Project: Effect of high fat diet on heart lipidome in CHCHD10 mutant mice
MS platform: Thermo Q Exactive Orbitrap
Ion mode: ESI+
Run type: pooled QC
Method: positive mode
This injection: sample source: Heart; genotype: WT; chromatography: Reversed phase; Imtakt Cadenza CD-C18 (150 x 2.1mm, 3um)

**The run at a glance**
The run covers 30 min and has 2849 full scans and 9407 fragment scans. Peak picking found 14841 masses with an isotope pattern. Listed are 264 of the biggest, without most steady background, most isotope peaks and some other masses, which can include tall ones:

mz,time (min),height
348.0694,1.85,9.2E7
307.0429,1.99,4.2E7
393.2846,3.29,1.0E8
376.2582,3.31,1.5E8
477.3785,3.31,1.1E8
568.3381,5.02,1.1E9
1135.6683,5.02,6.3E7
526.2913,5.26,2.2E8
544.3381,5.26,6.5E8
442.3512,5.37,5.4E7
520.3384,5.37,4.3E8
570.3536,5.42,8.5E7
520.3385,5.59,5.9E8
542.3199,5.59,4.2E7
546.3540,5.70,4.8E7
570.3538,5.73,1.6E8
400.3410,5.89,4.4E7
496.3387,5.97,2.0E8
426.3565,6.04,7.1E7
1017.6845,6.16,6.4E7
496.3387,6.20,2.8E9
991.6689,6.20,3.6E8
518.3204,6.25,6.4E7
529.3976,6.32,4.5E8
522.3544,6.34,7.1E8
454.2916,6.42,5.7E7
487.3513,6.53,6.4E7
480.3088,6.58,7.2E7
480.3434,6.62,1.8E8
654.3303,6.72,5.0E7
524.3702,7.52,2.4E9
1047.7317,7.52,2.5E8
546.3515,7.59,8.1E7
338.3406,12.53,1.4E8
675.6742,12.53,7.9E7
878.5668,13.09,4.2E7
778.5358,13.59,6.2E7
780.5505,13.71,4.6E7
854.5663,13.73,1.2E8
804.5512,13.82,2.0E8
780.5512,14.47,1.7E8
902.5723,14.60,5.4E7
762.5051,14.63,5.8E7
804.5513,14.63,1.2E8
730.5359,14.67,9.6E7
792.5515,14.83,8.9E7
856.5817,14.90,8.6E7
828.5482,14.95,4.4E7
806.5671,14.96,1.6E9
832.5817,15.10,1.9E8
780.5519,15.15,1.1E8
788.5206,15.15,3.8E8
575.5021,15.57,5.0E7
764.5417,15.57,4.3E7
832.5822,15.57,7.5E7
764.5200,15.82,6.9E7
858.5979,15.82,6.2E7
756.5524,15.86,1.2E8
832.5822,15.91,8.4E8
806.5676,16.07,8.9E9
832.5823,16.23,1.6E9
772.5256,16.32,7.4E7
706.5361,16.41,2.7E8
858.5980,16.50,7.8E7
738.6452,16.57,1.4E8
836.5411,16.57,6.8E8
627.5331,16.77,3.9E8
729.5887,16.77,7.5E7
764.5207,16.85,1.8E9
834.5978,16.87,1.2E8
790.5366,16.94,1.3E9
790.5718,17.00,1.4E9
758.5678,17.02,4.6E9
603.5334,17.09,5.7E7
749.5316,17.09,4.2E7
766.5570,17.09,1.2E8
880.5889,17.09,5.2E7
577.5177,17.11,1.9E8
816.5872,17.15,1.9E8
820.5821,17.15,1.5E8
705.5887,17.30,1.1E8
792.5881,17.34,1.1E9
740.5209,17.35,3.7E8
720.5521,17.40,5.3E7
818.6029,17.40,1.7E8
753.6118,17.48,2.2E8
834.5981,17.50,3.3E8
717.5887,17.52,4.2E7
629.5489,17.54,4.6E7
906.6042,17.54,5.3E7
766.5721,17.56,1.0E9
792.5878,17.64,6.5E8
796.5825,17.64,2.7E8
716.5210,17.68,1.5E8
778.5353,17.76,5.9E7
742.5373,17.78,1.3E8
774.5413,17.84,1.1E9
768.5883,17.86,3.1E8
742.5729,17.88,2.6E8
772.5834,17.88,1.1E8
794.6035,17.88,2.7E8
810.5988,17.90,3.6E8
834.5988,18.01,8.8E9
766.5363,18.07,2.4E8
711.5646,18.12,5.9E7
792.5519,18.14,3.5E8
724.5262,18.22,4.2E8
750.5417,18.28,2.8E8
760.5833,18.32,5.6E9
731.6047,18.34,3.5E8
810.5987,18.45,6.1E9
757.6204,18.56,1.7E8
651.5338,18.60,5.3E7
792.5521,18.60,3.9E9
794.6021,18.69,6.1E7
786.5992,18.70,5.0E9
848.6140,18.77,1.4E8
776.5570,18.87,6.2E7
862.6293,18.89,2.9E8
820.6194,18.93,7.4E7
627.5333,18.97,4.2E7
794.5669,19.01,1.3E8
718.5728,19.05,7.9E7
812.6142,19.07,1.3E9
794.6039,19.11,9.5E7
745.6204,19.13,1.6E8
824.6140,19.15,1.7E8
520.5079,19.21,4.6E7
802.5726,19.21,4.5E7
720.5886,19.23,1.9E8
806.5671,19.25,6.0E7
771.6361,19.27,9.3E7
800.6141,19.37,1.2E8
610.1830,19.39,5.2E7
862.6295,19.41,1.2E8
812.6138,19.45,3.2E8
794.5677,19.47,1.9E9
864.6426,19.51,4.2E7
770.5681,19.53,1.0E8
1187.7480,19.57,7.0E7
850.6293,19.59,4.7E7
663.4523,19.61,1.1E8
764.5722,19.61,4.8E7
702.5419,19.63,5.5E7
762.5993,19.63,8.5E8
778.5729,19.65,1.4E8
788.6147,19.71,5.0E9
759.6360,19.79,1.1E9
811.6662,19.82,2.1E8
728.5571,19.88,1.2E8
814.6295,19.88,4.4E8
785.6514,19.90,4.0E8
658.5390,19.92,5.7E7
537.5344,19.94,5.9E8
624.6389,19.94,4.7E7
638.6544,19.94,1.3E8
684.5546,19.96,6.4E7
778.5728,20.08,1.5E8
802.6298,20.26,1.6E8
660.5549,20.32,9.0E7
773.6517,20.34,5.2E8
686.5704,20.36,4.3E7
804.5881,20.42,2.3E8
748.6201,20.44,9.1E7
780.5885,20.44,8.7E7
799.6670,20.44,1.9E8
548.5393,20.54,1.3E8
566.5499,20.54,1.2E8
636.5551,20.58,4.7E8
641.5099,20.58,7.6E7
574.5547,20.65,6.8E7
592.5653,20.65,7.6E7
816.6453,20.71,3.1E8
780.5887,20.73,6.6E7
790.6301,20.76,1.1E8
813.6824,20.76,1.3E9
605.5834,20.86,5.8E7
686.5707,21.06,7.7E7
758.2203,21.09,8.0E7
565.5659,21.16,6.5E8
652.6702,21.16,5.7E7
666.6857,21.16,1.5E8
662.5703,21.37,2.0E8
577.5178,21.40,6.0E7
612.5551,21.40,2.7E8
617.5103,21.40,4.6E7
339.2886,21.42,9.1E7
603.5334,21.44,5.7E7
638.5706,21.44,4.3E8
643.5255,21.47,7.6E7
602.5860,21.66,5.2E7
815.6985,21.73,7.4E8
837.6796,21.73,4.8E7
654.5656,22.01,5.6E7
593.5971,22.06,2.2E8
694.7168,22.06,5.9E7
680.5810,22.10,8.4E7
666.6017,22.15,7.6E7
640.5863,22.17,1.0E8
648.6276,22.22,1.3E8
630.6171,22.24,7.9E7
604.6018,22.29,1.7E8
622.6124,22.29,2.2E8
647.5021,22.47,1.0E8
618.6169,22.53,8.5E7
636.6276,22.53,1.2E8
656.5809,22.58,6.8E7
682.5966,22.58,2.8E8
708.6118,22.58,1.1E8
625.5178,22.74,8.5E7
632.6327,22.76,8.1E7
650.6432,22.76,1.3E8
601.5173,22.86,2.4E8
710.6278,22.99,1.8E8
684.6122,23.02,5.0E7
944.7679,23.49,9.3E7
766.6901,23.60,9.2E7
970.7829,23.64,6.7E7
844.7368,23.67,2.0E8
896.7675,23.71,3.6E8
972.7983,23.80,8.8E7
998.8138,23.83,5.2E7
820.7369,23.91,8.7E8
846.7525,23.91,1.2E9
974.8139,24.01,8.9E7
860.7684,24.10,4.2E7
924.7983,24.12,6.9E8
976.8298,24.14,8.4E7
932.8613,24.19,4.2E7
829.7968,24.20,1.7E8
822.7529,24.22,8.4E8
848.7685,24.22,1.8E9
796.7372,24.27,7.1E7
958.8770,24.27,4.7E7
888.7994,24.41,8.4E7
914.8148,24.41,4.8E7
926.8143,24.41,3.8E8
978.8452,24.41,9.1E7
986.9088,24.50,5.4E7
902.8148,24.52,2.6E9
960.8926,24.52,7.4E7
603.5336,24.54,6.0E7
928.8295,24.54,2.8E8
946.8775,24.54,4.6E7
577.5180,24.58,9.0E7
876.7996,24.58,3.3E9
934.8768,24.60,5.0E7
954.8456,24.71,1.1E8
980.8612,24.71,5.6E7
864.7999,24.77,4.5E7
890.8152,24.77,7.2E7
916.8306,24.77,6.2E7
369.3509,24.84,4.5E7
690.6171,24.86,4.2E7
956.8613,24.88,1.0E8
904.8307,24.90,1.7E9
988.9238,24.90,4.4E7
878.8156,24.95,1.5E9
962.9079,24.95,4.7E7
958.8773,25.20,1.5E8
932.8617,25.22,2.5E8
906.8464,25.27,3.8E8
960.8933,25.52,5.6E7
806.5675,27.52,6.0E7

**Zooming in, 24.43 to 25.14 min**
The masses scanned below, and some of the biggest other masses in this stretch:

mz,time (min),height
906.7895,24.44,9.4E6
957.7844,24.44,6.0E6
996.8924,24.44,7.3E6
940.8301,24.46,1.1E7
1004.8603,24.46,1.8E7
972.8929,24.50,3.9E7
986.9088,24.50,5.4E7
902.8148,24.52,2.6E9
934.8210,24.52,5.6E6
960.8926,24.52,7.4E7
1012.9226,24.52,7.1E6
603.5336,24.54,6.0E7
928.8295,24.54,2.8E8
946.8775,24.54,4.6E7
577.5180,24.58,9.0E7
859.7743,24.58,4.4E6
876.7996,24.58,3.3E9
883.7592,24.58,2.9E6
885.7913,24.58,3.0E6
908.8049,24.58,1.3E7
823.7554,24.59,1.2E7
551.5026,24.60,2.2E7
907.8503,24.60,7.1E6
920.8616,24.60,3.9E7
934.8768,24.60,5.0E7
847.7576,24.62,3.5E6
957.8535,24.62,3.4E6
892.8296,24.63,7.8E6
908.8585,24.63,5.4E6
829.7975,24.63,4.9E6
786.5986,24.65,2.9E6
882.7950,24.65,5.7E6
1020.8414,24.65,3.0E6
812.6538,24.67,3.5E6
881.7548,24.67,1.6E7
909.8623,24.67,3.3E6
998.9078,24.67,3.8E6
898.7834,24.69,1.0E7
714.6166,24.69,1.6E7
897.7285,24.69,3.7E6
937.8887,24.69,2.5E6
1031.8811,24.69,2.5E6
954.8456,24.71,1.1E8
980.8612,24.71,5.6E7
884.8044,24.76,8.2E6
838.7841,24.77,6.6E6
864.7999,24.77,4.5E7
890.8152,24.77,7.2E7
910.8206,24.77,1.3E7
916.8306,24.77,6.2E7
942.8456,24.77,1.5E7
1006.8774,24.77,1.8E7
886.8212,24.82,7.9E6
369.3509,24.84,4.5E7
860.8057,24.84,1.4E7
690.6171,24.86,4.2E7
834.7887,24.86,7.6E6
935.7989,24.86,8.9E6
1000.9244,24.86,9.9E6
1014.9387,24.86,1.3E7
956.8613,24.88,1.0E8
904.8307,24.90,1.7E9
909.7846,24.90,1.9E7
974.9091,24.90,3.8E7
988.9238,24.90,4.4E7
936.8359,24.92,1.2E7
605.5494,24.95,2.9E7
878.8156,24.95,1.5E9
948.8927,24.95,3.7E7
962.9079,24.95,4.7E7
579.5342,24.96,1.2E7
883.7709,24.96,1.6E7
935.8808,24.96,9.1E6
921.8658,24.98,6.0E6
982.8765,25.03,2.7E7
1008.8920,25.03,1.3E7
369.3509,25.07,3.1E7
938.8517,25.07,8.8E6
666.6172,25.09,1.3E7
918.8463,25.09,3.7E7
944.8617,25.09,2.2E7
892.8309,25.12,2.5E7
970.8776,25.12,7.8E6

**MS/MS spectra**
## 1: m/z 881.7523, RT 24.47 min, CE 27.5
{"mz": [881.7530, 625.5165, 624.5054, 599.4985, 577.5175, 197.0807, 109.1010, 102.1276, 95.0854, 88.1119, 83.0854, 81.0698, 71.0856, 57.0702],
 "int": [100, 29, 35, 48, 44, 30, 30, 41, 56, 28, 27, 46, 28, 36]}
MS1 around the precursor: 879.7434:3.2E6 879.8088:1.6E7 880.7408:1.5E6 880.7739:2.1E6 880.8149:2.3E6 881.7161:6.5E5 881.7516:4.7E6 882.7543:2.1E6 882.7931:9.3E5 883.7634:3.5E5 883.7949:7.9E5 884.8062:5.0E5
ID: Likely formula C55H102O6 ([M+Na]+, ion C55H102NaO6+). Estimated probability 0.86. Likely class: Glycerolipids.
Peaks: 57.0702 C4H9+; 71.0856 C5H11+; 81.0698 C6H9+; 83.0854 C6H11+; 95.0854 C7H11+; 109.1010 C8H13+; 197.0807 C10H13O4+; 599.4985 C37H68NaO4+; 625.5165 C39H70NaO4+; 881.7530 precursor

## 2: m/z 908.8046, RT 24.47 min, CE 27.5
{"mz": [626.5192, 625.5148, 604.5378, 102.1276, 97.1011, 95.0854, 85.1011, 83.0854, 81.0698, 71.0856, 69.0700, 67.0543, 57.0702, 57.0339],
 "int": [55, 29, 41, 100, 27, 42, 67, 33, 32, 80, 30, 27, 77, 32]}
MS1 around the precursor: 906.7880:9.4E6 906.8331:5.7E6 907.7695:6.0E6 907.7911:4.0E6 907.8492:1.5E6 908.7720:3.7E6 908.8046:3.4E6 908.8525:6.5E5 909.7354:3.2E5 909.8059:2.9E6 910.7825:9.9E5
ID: The ion is C59H106NO5+. Another ion of the same compound would help confirm this. Estimated probability 0.98.
Peaks: 57.0339 C3H5O+; 57.0702 C4H9+; 67.0543 C5H7+; 69.0700 C5H9+; 71.0856 C5H11+; 81.0698 C6H9+; 83.0854 C6H11+; 85.1011 C6H13+; 95.0854 C7H11+; 97.1011 C7H13+; 102.1276 C6H16N+

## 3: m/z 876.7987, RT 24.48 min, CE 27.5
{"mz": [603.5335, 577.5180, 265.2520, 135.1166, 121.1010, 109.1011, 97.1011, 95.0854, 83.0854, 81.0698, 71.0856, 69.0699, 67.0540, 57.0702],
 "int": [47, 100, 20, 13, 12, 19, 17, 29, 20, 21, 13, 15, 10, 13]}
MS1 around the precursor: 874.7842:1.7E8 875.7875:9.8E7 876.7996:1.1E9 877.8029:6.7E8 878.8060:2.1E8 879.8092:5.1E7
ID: Appears at about the same time as scan 1, and the two masses fit one molecule, C55H102O6, as [M+Na]+ there and [M+NH4]+ here. Level 3: TG 52:2 | C55H102O6 | [M+NH4]+. Only the total of carbons and double bonds is known.
Peaks: 57.0702 C4H9+; 67.0540 C5H7+; 69.0699 C5H9+; 71.0856 C5H11+; 81.0698 C6H9+; 83.0854 C6H11+; 95.0854 C7H11+; 97.1011 C7H13+; 109.1011 C8H13+; 121.1010 C9H13+; 135.1166 C10H15+; 265.2520 C18H33O+; 577.5180 C37H69O4+; 603.5335 C39H71O4+

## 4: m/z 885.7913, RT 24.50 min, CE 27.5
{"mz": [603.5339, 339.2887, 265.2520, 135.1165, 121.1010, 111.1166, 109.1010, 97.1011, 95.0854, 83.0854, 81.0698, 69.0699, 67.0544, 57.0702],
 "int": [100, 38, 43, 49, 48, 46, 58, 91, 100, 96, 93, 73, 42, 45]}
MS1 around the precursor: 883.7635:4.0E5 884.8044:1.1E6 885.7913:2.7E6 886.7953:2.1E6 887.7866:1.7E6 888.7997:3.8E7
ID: Likely formula C57H104O6 ([M+H]+, ion C57H105O6+). Estimated probability 0.98. Likely class: Glycerolipids.
Peaks: 57.0702 C4H9+; 67.0544 C5H7+; 69.0699 C5H9+; 81.0698 C6H9+; 83.0854 C6H11+; 95.0854 C7H11+; 97.1011 C7H13+; 109.1010 C8H13+; 111.1166 C8H15+; 121.1010 C9H13+; 135.1165 C10H15+; 265.2520 C18H33O+; 339.2887 C21H39O3+; 603.5339 C39H71O4+

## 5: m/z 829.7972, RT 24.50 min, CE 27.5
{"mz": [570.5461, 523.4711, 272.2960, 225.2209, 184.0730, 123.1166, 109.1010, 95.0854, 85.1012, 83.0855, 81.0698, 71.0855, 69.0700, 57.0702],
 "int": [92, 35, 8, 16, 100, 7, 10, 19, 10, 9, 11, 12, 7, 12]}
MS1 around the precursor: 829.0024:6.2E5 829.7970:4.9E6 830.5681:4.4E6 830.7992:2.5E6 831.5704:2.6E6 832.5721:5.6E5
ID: Fragments with one fitting formula: 123.1166 C9H15+, 109.1010 C8H13+, 95.0854 C7H11+, 85.1012 C6H13+, 83.0855 C6H11+, 81.0698 C6H9+, 71.0855 C5H11+, 69.0700 C5H9+, 57.0702 C4H9+.

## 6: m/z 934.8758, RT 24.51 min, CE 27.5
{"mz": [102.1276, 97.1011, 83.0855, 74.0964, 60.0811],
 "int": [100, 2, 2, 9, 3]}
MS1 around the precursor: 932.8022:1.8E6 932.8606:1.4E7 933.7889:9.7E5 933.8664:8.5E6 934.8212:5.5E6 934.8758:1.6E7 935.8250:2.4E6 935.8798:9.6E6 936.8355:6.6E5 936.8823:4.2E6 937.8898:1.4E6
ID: Fragments with one fitting formula: 102.1276 C6H16N+, 74.0964 C4H12N+.

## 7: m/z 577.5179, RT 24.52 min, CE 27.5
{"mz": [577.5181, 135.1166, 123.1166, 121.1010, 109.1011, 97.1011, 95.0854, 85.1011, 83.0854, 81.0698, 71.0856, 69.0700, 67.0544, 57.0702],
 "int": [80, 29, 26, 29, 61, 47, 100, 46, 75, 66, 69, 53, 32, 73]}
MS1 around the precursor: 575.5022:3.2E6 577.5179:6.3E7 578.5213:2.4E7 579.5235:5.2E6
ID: Appears at about the same time as scan 3, whose fragments include this mass, so it may be a piece broken off in the ion source. Without that clue: The ion is C37H69O4+. Estimated probability 1.00. Likely class: Glycerolipids.
Peaks: 57.0702 C4H9+; 67.0544 C5H7+; 69.0700 C5H9+; 71.0856 C5H11+; 81.0698 C6H9+; 83.0854 C6H11+; 85.1011 C6H13+; 95.0854 C7H11+; 97.1011 C7H13+; 109.1011 C8H13+; 121.1010 C9H13+; 123.1166 C9H15+; 135.1166 C10H15+; 577.5181 precursor

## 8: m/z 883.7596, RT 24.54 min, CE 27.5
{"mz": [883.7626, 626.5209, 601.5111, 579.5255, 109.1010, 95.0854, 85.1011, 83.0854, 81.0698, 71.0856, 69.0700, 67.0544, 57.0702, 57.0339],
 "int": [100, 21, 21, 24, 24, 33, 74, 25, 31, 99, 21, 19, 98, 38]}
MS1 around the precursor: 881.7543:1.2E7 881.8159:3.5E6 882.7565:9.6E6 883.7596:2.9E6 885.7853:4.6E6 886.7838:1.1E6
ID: Fragments with one fitting formula: 109.1010 C8H13+, 95.0854 C7H11+, 85.1011 C6H13+, 83.0854 C6H11+, 81.0698 C6H9+, 71.0856 C5H11+, 69.0700 C5H9+, 67.0544 C5H7+, 57.0702 C4H9+, 57.0339 C3H5O+.

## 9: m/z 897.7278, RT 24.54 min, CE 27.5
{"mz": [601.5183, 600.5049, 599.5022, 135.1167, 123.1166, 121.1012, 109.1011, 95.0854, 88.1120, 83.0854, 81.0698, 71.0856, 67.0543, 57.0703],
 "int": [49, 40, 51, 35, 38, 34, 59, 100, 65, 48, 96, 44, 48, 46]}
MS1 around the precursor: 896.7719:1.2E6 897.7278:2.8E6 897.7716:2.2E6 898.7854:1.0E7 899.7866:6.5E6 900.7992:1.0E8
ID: Elutes with scan 1, and together they fit one molecule, C55H102O6, as [M+Na]+ there and [M+K]+ here. So this ion is probably C55H102KO6+.
Peaks: 57.0703 C4H9+; 67.0543 C5H7+; 71.0856 C5H11+; 81.0698 C6H9+; 83.0854 C6H11+; 95.0854 C7H11+; 109.1011 C8H13+; 121.1012 C9H13+; 123.1166 C9H15+; 135.1167 C10H15+; 599.5022 C39H67O4+; 601.5183 C39H69O4+

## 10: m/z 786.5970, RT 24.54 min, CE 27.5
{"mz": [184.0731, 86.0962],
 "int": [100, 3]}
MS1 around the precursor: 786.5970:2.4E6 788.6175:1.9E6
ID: The ion is C44H85NO8P+. Estimated probability 1.00. Likely class: Glycerophospholipids.

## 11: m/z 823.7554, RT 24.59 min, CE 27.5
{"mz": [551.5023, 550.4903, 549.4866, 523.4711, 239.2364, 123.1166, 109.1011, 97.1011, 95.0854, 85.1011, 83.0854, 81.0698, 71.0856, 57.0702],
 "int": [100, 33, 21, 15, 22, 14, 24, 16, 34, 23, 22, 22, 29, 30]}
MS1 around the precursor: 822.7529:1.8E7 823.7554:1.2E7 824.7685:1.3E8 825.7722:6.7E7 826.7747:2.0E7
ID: Tentative composition C51H100NO6+.

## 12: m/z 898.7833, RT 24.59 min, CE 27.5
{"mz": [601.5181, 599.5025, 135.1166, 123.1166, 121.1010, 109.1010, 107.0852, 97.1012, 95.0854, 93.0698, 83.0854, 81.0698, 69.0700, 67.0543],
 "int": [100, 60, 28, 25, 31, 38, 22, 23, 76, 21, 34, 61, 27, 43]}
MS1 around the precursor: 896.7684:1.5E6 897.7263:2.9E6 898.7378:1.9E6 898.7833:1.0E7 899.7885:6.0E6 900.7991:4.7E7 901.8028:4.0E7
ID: Tentative composition C57H104NO6+.
Peaks: 67.0543 C5H7+; 69.0700 C5H9+; 81.0698 C6H9+; 83.0854 C6H11+; 93.0698 C7H9+; 95.0854 C7H11+; 97.1012 C7H13+; 107.0852 C8H11+; 109.1010 C8H13+; 121.1010 C9H13+; 123.1166 C9H15+; 135.1166 C10H15+; 599.5025 C39H67O4+; 601.5181 C39H69O4+

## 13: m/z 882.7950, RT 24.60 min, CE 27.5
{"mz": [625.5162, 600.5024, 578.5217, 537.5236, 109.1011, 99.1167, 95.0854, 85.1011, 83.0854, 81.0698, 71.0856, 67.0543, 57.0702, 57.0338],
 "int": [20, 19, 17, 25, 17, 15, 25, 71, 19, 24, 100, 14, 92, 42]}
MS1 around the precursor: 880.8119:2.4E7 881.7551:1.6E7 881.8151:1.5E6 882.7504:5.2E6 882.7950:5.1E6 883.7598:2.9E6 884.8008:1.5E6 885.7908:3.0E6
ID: Fragments with one fitting formula: 109.1011 C8H13+, 99.1167 C7H15+, 95.0854 C7H11+, 85.1011 C6H13+, 83.0854 C6H11+, 81.0698 C6H9+, 71.0856 C5H11+, 67.0543 C5H7+, 57.0702 C4H9+, 57.0338 C3H5O+. The spectrum may be mixed.

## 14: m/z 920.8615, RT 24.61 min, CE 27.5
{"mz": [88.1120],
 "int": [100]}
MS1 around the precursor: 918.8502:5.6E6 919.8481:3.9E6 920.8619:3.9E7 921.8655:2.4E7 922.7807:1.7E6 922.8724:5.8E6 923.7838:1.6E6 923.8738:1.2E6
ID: The ion is C58H114NO6+. Estimated probability 0.90. Likely class: Glycerolipids.

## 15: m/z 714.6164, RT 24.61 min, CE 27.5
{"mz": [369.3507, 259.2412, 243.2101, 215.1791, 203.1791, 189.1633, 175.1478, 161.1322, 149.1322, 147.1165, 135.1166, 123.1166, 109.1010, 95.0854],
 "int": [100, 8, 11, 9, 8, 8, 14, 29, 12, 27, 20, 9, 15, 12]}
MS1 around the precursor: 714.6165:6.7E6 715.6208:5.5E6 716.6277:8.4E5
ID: Fragments are those of a cholesteryl ester. Mass fits CE 22:6, C49H76O2, as [M+NH4]+.
Peaks: 95.0854 C7H11+; 109.1010 C8H13+; 123.1166 C9H15+; 135.1166 C10H15+; 147.1165 C11H15+; 149.1322 C11H17+; 161.1322 C12H17+; 175.1478 C13H19+; 189.1633 C14H21+; 203.1791 C15H23+; 215.1791 C16H23+; 243.2101 C18H27+; 259.2412 C19H31+; 369.3507 C27H45+

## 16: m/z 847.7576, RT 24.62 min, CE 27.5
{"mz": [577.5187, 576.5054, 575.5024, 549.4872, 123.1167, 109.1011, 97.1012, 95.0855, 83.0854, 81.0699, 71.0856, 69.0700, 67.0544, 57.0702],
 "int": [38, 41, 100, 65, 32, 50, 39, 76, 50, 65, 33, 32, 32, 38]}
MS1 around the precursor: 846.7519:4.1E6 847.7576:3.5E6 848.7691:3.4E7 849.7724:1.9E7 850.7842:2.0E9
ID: Tentative composition C53H100NO6+.

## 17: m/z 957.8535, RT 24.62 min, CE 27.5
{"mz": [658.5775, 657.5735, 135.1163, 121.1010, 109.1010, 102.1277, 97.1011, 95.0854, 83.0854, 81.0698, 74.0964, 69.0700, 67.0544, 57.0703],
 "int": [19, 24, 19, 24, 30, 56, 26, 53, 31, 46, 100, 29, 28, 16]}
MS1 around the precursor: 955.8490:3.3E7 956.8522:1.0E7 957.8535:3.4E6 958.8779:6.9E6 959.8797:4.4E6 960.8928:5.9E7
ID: Fragments with one fitting formula: 135.1163 C10H15+, 121.1010 C9H13+, 109.1010 C8H13+, 102.1277 C6H16N+, 97.1011 C7H13+, 95.0854 C7H11+, 83.0854 C6H11+, 81.0698 C6H9+, 74.0964 C4H12N+, 69.0700 C5H9+, 67.0544 C5H7+, 57.0703 C4H9+.

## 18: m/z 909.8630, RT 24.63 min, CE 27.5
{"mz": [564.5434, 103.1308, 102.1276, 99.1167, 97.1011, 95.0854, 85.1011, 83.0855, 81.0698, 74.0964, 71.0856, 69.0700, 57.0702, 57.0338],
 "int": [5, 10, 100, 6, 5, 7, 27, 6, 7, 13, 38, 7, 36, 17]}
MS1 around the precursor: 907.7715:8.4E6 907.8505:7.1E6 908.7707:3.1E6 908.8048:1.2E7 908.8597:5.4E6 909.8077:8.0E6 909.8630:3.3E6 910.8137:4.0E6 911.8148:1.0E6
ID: Fragments with one fitting formula: 102.1276 C6H16N+, 99.1167 C7H15+, 97.1011 C7H13+, 95.0854 C7H11+, 85.1011 C6H13+, 83.0855 C6H11+, 81.0698 C6H9+, 74.0964 C4H12N+, 71.0856 C5H11+, 69.0700 C5H9+, 57.0702 C4H9+, 57.0338 C3H5O+. The spectrum may be mixed.

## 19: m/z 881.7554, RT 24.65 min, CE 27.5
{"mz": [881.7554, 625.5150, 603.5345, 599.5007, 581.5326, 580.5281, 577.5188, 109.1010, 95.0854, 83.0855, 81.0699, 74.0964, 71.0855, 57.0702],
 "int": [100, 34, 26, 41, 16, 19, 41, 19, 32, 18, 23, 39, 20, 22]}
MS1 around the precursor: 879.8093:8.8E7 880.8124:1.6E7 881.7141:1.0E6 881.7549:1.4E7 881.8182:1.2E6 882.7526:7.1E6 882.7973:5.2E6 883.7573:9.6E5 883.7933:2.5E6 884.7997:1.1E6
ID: Likely formula C55H102O6 ([M+Na]+, ion C55H102NaO6+). Estimated probability 0.86. Likely class: Glycerolipids. This scan alone may not settle the call.
Peaks: 57.0702 C4H9+; 71.0855 C5H11+; 81.0699 C6H9+; 83.0855 C6H11+; 95.0854 C7H11+; 109.1010 C8H13+; 577.5188 C37H69O4+; 603.5345 C39H71O4+; 625.5150 C39H70NaO4+; 881.7554 precursor

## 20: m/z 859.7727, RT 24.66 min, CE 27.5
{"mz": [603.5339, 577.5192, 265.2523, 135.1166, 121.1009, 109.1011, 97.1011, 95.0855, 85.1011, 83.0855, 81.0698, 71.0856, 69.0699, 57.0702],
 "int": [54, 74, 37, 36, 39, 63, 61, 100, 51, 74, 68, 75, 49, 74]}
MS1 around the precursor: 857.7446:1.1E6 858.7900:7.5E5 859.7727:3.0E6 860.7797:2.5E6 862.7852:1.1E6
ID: Comes out with scan 3, and the two masses fit one molecule, C55H102O6, as [M+NH4]+ there and [M+H]+ here. So this ion is probably C55H103O6+.
Peaks: 57.0702 C4H9+; 69.0699 C5H9+; 71.0856 C5H11+; 81.0698 C6H9+; 83.0855 C6H11+; 85.1011 C6H13+; 95.0855 C7H11+; 97.1011 C7H13+; 109.1011 C8H13+; 121.1009 C9H13+; 135.1166 C10H15+; 265.2523 C18H33O+; 577.5192 C37H69O4+; 603.5339 C39H71O4+

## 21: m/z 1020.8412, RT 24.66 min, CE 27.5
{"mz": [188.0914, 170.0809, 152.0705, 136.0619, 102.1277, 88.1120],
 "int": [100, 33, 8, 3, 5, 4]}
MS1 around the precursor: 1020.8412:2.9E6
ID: Fragments with one fitting formula: 170.0809 C8H12NO3+, 152.0705 C8H10NO2+, 102.1277 C6H16N+.

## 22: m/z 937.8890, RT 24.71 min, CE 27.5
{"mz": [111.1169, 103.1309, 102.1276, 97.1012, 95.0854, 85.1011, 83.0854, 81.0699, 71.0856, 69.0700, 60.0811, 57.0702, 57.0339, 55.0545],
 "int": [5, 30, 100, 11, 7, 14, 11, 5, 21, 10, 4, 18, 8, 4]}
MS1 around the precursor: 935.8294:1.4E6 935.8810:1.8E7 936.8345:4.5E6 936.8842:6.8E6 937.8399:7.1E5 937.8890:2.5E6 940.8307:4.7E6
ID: Tentative composition C58H117N2O6+. Another ion of the same compound would help confirm this. Estimated probability 0.79.
Peaks: 57.0339 C3H5O+; 57.0702 C4H9+; 69.0700 C5H9+; 71.0856 C5H11+; 81.0699 C6H9+; 83.0854 C6H11+; 85.1011 C6H13+; 95.0854 C7H11+; 97.1012 C7H13+; 102.1276 C6H16N+; 111.1169 C8H15+

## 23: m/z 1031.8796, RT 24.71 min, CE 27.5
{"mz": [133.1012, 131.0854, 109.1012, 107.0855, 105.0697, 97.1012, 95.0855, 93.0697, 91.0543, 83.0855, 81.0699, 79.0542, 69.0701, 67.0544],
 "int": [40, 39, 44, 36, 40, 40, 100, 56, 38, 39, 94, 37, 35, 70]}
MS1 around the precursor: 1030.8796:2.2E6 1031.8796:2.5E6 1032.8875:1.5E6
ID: Fragments with one fitting formula: 133.1012 C10H13+, 131.0854 C10H11+, 109.1012 C8H13+, 107.0855 C8H11+, 105.0697 C8H9+, 97.1012 C7H13+, 95.0855 C7H11+, 93.0697 C7H9+, 91.0543 C7H7+, 83.0855 C6H11+, 81.0699 C6H9+, 79.0542 C6H7+, 69.0701 C5H9+, 67.0544 C5H7+.

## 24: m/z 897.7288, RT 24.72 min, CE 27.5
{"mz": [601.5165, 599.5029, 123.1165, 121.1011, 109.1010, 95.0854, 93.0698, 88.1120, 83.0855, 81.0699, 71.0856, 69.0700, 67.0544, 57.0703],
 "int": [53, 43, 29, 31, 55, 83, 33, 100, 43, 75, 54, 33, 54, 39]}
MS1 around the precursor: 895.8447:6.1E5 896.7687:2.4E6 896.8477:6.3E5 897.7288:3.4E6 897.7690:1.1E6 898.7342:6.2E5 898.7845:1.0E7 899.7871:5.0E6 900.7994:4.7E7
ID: This mass peaks at the same time as that of scan 1, and together they fit one molecule, C55H102O6, as [M+Na]+ there and [M+K]+ here. That would make the ion C55H102KO6+.
Peaks: 57.0703 C4H9+; 67.0544 C5H7+; 69.0700 C5H9+; 71.0856 C5H11+; 81.0699 C6H9+; 83.0855 C6H11+; 93.0698 C7H9+; 95.0854 C7H11+; 109.1010 C8H13+; 121.1011 C9H13+; 123.1165 C9H15+; 599.5029 C39H67O4+; 601.5165 C39H69O4+

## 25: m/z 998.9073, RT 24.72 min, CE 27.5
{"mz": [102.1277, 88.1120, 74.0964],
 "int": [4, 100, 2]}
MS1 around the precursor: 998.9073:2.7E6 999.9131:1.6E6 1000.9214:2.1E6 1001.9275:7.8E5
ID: Tentative composition C64H120NO6+. Estimated probability 0.82.

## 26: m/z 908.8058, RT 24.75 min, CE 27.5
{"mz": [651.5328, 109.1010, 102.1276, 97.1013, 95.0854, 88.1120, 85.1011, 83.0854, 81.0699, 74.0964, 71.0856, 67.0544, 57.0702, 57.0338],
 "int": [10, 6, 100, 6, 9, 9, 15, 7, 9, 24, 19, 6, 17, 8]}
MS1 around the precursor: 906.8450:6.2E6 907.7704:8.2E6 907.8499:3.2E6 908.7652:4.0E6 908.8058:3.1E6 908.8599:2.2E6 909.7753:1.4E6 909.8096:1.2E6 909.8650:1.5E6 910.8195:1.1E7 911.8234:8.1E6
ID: The ion is C59H106NO5+. Estimated probability 0.90. Likely class: Glycerolipids. This scan alone may not settle the call. The spectrum may be mixed.
Peaks: 57.0338 C3H5O+; 57.0702 C4H9+; 67.0544 C5H7+; 71.0856 C5H11+; 81.0699 C6H9+; 83.0854 C6H11+; 85.1011 C6H13+; 95.0854 C7H11+; 97.1013 C7H13+; 109.1010 C8H13+; 651.5328 C43H71O4+

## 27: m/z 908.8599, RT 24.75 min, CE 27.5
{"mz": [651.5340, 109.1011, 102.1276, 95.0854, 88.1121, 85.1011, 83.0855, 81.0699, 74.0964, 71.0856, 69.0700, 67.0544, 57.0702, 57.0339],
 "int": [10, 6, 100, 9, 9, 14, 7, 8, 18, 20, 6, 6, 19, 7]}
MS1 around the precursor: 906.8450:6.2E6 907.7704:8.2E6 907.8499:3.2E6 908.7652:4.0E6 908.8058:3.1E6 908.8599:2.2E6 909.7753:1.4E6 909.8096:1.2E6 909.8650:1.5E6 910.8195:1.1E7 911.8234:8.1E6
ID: Fragments with one fitting formula: 109.1011 C8H13+, 102.1276 C6H16N+, 95.0854 C7H11+, 88.1121 C5H14N+, 85.1011 C6H13+, 83.0855 C6H11+, 81.0699 C6H9+, 74.0964 C4H12N+, 71.0856 C5H11+, 69.0700 C5H9+, 67.0544 C5H7+, 57.0702 C4H9+, 57.0339 C3H5O+. The spectrum may be mixed.

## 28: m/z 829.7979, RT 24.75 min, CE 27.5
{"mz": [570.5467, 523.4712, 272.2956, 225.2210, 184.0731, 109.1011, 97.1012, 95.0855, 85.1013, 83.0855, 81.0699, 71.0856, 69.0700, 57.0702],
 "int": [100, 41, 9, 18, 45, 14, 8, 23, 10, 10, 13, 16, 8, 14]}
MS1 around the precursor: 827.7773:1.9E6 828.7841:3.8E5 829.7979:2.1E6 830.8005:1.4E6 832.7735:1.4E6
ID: Fragments with one fitting formula: 109.1011 C8H13+, 97.1012 C7H13+, 95.0855 C7H11+, 85.1013 C6H13+, 83.0855 C6H11+, 81.0699 C6H9+, 71.0856 C5H11+, 69.0700 C5H9+, 57.0702 C4H9+.

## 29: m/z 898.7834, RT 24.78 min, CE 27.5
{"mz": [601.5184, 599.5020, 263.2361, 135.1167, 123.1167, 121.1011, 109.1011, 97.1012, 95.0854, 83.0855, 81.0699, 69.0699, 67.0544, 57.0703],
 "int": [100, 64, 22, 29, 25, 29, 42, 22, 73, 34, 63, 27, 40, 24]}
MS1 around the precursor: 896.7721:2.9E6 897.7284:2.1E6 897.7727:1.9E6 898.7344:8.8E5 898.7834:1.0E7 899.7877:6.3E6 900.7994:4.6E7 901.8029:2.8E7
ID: Likely formula C57H100O6 ([M+NH4]+, ion C57H104NO6+). Estimated probability 0.94. Likely class: Glycerolipids.
Peaks: 57.0703 C4H9+; 67.0544 C5H7+; 69.0699 C5H9+; 81.0699 C6H9+; 83.0855 C6H11+; 95.0854 C7H11+; 97.1012 C7H13+; 109.1011 C8H13+; 121.1011 C9H13+; 123.1167 C9H15+; 135.1167 C10H15+; 263.2361 C18H31O+; 599.5020 C39H67O4+; 601.5184 C39H69O4+

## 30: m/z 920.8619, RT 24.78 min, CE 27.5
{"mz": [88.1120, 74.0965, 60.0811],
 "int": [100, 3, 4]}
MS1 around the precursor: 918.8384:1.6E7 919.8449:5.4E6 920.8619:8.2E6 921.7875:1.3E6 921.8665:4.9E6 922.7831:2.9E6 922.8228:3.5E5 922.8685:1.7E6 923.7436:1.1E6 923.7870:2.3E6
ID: Tentative composition C58H114NO6+. This scan alone may not settle the call. Estimated probability 0.86.

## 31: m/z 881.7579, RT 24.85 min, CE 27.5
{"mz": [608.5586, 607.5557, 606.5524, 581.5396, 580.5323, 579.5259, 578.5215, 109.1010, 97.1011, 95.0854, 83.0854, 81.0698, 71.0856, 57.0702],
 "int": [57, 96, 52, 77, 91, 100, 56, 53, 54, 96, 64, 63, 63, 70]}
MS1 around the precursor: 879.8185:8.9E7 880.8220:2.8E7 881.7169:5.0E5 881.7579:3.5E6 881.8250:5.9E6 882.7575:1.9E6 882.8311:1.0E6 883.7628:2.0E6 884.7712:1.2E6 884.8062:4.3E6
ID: The ion is C55H102NaO6+. Estimated probability 0.94. Likely class: Glycerolipids. This scan alone may not settle the call. The spectrum may be mixed.
Peaks: 57.0702 C4H9+; 71.0856 C5H11+; 81.0698 C6H9+; 83.0854 C6H11+; 95.0854 C7H11+; 97.1011 C7H13+; 109.1010 C8H13+

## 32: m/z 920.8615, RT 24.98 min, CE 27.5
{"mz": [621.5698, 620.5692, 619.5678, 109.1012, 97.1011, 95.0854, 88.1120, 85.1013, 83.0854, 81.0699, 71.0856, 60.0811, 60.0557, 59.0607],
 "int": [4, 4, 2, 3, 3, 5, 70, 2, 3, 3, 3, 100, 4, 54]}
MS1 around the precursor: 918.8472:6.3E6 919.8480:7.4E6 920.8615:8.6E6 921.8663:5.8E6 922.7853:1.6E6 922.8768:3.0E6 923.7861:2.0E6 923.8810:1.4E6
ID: Tentative composition C58H114NO6+. This scan alone may not settle the call. Estimated probability 0.86.
Peaks: 95.0854 C7H11+

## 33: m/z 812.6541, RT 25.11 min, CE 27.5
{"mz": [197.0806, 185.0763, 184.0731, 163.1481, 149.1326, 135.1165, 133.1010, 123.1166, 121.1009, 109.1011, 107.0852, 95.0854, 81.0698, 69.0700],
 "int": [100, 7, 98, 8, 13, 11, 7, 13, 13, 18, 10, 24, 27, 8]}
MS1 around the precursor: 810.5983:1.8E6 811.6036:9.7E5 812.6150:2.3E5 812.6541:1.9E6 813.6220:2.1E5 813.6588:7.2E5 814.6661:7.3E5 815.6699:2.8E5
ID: Level 4: C47H91NO7P+.
Peaks: 69.0700 C5H9+; 81.0698 C6H9+; 95.0854 C7H11+; 107.0852 C8H11+; 109.1011 C8H13+; 121.1009 C9H13+; 123.1166 C9H15+; 133.1010 C10H13+; 135.1165 C10H15+; 149.1326 C11H17+; 163.1481 C12H19+; 197.0806 C10H13O4+

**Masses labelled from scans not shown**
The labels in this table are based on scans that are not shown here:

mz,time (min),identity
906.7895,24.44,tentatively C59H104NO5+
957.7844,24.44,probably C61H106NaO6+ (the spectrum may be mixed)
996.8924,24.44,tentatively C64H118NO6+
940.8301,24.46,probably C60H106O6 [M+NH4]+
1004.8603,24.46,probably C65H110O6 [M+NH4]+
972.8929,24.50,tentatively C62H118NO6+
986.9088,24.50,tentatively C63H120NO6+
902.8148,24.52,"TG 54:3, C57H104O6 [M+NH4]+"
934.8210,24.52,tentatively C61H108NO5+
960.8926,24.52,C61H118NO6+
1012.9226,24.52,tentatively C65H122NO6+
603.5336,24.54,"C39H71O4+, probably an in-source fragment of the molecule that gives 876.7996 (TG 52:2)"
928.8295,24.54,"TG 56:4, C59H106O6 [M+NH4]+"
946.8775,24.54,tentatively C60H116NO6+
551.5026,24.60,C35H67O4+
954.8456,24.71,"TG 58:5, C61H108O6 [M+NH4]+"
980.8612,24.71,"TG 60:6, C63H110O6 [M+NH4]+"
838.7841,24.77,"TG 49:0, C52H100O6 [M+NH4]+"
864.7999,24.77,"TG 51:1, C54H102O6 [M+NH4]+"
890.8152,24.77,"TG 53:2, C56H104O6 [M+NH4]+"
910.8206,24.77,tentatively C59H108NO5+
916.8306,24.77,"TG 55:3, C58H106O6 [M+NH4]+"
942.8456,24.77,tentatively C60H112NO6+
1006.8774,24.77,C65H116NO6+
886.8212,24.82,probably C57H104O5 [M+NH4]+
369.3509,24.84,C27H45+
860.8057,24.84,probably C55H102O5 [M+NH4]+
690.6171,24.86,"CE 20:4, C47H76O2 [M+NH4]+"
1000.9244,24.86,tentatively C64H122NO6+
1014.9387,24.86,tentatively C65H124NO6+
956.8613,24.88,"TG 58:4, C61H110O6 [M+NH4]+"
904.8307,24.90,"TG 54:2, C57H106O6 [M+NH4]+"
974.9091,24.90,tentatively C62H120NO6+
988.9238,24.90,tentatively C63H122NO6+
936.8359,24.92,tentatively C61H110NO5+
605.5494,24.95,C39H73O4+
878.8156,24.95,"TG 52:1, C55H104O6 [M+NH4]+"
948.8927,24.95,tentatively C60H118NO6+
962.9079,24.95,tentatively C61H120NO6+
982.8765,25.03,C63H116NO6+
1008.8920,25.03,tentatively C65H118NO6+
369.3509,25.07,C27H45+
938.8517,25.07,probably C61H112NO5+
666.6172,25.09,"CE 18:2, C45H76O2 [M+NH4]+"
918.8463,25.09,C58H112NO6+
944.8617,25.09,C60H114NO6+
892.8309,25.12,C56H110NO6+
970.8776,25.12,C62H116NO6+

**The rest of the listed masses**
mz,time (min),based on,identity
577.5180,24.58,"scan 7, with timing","C37H69O4+, probably an in-source fragment of the molecule that gives 876.7996 (TG 52:2)"
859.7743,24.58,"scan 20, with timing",probably [M+H]+ of the molecule that gives 876.7996 (TG 52:2)
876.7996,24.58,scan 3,"TG 52:2, C55H102O6 [M+NH4]+"
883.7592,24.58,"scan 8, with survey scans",probably an isotope peak of 881.7548
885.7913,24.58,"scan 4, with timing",probably [M+H]+ of the molecule that gives 902.8148 (TG 54:3)
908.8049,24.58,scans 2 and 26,probably C59H106NO5+
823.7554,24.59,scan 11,perhaps an isotope peak of C51H100NO6+
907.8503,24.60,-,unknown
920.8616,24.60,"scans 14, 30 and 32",C58H114NO6+
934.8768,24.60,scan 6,unknown
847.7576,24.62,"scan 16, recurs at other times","perhaps an isotope peak of C53H100NO6+ (perhaps background, or a peak's tail)"
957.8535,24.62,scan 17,unknown
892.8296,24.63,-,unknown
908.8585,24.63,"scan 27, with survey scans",probably an isotope peak of 907.8503
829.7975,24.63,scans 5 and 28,unknown
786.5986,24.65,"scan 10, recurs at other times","C44H85NO8P+ (perhaps background, or a peak's tail)"
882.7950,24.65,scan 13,unknown
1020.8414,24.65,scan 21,unknown
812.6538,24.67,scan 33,C47H91NO7P+
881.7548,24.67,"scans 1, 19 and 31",probably C55H102O6 [M+Na]+
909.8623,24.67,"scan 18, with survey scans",probably an isotope peak of 907.8503
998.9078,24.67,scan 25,tentatively C64H120NO6+
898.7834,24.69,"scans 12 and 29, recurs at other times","probably C57H100O6 [M+NH4]+ (perhaps background, or a peak's tail)"
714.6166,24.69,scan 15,"CE 22:6, C49H76O2 [M+NH4]+"
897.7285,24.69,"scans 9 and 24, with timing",probably [M+K]+ of the molecule that gives 881.7548 (C55H102O6)
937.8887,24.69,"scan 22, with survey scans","probably an isotope peak of 934.8768, and not the ion that its scan alone suggests"
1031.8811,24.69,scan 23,unknown
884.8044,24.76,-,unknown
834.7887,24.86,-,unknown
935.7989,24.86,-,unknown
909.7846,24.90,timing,probably [M+Na]+ of the molecule that gives 904.8307 (TG 54:2)
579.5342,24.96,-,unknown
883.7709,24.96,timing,probably [M+Na]+ of the molecule that gives 878.8156 (TG 52:1)
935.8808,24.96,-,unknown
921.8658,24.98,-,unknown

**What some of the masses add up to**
- At 24.52 min, 2 masses probably come from one molecule, TG 54:3 (C57H104O6): 902.8148 [M+NH4]+ and 885.7913 [M+H]+.
- At 24.58 min, 4 masses probably come from one molecule, TG 52:2 (C55H102O6): 876.7996 [M+NH4]+, 859.7743 [M+H]+, 577.5180 fragment and 603.5336 fragment.
- At 24.67 min, 2 masses probably come from one molecule, C55H102O6: 881.7548 [M+Na]+ and 897.7285 [M+K]+.
- At 24.90 min, 2 masses probably come from one molecule, TG 54:2 (C57H106O6): 904.8307 [M+NH4]+ and 909.7846 [M+Na]+.
- At 24.95 min, 2 masses probably come from one molecule, TG 52:1 (C55H104O6): 878.8156 [M+NH4]+ and 883.7709 [M+Na]+.